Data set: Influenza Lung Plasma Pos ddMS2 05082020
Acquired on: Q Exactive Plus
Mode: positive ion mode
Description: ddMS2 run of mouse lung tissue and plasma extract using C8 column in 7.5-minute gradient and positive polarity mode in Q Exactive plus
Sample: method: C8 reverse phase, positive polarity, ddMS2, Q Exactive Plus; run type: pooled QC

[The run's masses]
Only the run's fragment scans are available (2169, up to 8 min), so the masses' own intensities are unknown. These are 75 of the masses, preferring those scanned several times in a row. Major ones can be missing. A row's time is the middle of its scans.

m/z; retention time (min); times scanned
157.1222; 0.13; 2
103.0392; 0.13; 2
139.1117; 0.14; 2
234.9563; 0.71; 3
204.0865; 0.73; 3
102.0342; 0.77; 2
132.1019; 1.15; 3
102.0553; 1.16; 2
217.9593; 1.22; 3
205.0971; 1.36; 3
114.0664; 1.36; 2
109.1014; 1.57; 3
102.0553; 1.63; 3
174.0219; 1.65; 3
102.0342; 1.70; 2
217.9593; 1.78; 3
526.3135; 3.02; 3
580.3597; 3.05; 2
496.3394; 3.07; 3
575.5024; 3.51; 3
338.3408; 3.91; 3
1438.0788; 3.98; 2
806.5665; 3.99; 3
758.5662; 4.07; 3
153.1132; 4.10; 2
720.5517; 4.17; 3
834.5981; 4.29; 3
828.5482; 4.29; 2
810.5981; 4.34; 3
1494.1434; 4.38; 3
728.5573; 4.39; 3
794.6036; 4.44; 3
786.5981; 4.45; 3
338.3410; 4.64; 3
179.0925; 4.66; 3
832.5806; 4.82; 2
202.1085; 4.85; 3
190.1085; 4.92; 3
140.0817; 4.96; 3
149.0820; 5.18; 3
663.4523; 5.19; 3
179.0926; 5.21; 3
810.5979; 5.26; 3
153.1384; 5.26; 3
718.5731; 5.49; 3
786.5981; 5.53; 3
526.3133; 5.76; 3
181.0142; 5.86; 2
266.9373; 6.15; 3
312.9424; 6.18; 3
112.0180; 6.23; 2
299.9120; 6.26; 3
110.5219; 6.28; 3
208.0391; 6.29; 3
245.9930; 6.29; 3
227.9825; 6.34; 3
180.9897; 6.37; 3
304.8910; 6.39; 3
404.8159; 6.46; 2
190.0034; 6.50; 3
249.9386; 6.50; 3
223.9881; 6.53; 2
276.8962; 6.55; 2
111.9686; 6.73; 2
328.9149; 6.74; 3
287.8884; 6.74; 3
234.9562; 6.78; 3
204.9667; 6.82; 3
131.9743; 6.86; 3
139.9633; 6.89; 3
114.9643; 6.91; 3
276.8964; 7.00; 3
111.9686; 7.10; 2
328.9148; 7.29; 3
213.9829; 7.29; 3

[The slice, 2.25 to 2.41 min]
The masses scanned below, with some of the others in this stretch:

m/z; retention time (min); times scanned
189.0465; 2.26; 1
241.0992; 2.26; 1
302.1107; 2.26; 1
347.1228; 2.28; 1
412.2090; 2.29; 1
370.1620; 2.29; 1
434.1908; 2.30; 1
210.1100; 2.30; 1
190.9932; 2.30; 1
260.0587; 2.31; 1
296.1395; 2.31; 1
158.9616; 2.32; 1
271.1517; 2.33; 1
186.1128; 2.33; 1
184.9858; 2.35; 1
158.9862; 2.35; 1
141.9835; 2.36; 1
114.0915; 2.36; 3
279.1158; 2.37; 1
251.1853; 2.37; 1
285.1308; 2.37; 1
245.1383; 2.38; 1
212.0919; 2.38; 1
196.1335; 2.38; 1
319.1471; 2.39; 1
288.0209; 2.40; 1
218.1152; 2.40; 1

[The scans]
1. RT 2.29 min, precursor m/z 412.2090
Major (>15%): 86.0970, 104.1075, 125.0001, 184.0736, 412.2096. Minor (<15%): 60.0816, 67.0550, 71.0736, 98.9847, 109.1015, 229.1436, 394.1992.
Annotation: Tentatively the lipid LPC 9:1;O (C17H34NO8P, [M+H]+).
Peak assignments:
412.2096 = C17H35NO8P+ precursor
394.1992 = C17H33NO7P+ loss of H2O
184.0736 = C5H15NO4P+
125.0001 = C2H6O4P+
109.1015 = C8H13+
104.1075 = C5H14NO+
86.0970 = C5H12N+
67.0550 = C5H7+
60.0816 = C3H10N+

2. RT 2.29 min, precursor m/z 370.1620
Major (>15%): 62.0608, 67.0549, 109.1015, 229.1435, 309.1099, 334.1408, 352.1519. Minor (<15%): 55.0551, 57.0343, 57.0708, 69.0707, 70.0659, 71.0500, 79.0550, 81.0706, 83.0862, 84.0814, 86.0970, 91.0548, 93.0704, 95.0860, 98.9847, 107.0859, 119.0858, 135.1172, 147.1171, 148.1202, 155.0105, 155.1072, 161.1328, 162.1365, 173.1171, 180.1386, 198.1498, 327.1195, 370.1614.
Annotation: Tentatively the lipid LPE 9:1;O (C14H28NO8P, [M+H]+).
Peak assignments:
370.1614 = C14H29NO8P+ precursor
309.1099 = C12H22O7P+ loss of C2H7NO
229.1435 = C12H21O4+
198.1498 = C11H20NO2+
180.1386 = C11H18NO+
173.1171 = C9H17O3+
155.1072 = C9H15O2+
155.0105 = C3H8O5P+
147.1171 = C11H15+
119.0858 = C9H11+
109.1015 = C8H13+
98.9847 = H4O4P+
95.0860 = C7H11+
86.0970 = C5H12N+
83.0862 = C6H11+
81.0706 = C6H9+
70.0659 = C4H8N+
67.0549 = C5H7+
62.0608 = C2H8NO+

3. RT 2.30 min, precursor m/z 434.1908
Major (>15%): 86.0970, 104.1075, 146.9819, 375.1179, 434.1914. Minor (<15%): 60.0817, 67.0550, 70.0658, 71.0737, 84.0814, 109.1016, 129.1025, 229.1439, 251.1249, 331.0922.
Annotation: Comes out with scan 1, and together they fit one molecule, C17H34NO8P, as [M+H]+ there and [M+Na]+ here. Tentatively the lipid LPC 9:1;O (C17H34NO8P, [M+Na]+).
Peak assignments:
434.1914 = C17H34NNaO8P+ precursor
229.1439 = C12H21O4+
146.9819 = C2H5NaO4P+
109.1016 = C8H13+
104.1075 = C5H14NO+
86.0970 = C5H12N+
70.0658 = C4H8N+
67.0550 = C5H7+

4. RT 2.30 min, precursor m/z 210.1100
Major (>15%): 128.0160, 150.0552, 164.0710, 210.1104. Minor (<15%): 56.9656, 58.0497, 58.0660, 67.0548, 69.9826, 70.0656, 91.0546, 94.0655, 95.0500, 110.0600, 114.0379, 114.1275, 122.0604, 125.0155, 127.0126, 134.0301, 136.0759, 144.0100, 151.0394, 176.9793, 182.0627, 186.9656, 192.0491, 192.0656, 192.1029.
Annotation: The ion is C9H17NNaO3+. This ion alone may not settle the call.

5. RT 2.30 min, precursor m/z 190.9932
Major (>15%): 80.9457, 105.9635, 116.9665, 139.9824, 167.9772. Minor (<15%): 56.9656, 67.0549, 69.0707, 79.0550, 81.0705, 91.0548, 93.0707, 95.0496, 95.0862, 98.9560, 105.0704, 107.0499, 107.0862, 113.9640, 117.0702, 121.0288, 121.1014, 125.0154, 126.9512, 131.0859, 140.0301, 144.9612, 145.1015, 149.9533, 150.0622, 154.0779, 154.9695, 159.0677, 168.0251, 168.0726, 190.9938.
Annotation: Reads as inorganic or metal-containing ion.

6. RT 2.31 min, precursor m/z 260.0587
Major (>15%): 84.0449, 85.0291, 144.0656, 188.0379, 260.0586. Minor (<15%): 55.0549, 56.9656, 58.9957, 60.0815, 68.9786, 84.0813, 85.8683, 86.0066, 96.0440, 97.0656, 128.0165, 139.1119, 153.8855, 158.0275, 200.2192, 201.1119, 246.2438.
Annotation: Formula candidates: C10H14NO5S+, score 0.73. The first would be C10H13NO5S as [M+H]+. Under C10H14NO5S+: fragment formulas: 188.0379 C7H10NO3S+, 158.0275 C6H8NO2S+, 144.0656 C6H10NO3+, 128.0165 C5H6NOS+, 86.0066 C3H4NS+, 85.0291 C4H5O2+, 84.0813 C5H10N+, 84.0449 C4H6NO+, 60.0815 C3H10N+, 58.9957 C2H3S+, 55.0549 C4H7+. Mass differences fit C5H8O4 to 128.0165.

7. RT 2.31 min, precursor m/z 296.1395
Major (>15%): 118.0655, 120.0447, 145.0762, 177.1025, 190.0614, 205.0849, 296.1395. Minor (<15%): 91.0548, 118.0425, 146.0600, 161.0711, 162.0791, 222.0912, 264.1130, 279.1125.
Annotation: Formula candidates: C17H18N3O2+, score 0.82. The first would be C17H17N3O2 as [M+H]+. Under C17H18N3O2+: assigned product ions: 190.0614 C9H8N3O2+, 177.1025 C10H13N2O+, 161.0711 C9H9N2O+, 145.0762 C9H9N2+, 120.0447 C7H6NO+, 118.0655 C8H8N+, 91.0548 C7H7+.

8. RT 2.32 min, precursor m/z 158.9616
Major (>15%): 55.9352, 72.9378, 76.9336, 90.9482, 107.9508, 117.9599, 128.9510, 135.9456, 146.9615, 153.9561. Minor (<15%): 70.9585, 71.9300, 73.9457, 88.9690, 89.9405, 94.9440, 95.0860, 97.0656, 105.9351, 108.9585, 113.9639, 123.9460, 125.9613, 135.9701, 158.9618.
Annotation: Reads as salt cluster ion.

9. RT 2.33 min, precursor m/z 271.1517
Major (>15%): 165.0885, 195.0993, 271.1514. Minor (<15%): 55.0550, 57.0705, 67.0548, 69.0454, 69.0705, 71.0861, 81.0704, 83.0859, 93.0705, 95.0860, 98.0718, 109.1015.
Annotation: Fragments with one fitting formula: 95.0860 C7H11+, 69.0454 C3H5N2+.

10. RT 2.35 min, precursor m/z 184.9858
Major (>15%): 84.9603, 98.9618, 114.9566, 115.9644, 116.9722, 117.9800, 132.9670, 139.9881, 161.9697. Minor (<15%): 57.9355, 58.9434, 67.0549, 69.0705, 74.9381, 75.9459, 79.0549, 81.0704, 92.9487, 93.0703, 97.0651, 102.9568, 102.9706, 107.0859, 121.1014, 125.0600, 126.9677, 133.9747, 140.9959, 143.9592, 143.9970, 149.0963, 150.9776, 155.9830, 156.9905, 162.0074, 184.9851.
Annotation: Reads as inorganic or metal-containing ion.

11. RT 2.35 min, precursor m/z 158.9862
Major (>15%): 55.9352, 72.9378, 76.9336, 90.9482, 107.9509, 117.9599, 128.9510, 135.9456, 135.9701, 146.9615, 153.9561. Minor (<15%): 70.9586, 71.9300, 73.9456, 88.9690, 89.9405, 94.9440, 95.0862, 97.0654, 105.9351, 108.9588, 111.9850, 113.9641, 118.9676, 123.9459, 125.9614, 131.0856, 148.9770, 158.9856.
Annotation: Reads as inorganic or metal-containing ion.

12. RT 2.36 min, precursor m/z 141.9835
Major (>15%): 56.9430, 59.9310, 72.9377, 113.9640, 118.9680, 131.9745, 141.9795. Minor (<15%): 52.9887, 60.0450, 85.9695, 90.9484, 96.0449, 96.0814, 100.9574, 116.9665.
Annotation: Reads as inorganic or metal-containing ion.

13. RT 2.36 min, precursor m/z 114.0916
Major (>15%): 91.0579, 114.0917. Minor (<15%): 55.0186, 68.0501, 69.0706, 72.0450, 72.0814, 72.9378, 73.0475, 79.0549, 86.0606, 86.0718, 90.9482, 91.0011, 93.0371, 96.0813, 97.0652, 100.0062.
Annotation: Ion C6H12NO+, likely [M+H]+ of C6H11NO; structure open.

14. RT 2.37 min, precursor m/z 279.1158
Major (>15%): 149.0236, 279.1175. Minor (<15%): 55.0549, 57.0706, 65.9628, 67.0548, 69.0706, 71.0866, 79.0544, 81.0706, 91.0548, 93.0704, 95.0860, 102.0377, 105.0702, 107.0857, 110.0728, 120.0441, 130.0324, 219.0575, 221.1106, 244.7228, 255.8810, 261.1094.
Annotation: Best ion formula, uncertain: C14H19N2O2S+. This ion alone may not settle the call.

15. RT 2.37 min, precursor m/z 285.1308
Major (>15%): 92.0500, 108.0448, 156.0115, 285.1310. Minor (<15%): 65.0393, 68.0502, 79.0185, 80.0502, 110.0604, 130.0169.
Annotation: Fragments with one fitting formula: 110.0604 C6H8NO+, 108.0448 C6H6NO+, 92.0500 C6H6N+, 68.0502 C4H6N+, 65.0393 C5H5+.

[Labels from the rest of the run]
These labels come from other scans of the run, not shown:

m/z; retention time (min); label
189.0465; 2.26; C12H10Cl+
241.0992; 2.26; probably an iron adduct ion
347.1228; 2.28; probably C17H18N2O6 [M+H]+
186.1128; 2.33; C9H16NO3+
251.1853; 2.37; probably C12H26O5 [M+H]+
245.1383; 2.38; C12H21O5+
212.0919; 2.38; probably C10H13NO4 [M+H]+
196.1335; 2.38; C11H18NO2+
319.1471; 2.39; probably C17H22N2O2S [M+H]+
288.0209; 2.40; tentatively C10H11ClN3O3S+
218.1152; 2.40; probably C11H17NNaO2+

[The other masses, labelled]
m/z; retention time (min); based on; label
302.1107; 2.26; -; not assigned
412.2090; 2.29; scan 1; tentatively LPC 9:1;O, C17H34NO8P [M+H]+
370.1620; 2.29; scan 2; tentatively LPE 9:1;O, C14H28NO8P [M+H]+
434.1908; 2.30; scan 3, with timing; probably [M+Na]+ of the molecule that gives 412.2090 (tentatively LPC 9:1;O)
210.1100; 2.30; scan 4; probably C9H17NNaO3+
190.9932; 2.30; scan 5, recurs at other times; probably an inorganic or metal-containing ion (perhaps background, or a peak's tail)
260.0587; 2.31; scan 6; not assigned
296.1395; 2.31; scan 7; not assigned
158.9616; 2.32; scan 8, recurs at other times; probably a salt cluster ion (perhaps background, or a peak's tail)
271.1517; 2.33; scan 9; not assigned
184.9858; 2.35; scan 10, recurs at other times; probably an inorganic or metal-containing ion (perhaps background, or a peak's tail)
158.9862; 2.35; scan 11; probably an inorganic or metal-containing ion
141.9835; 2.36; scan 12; probably an inorganic or metal-containing ion
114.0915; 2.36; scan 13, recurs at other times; probably C6H11NO [M+H]+ (perhaps background, or a peak's tail)
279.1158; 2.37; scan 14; tentatively C14H19N2O2S+
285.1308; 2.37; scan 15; not assigned

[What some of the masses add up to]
- At 2.29 min, 2 masses probably come from one molecule, tentatively LPC 9:1;O (C17H34NO8P): 412.2090 [M+H]+ and 434.1908 [M+Na]+.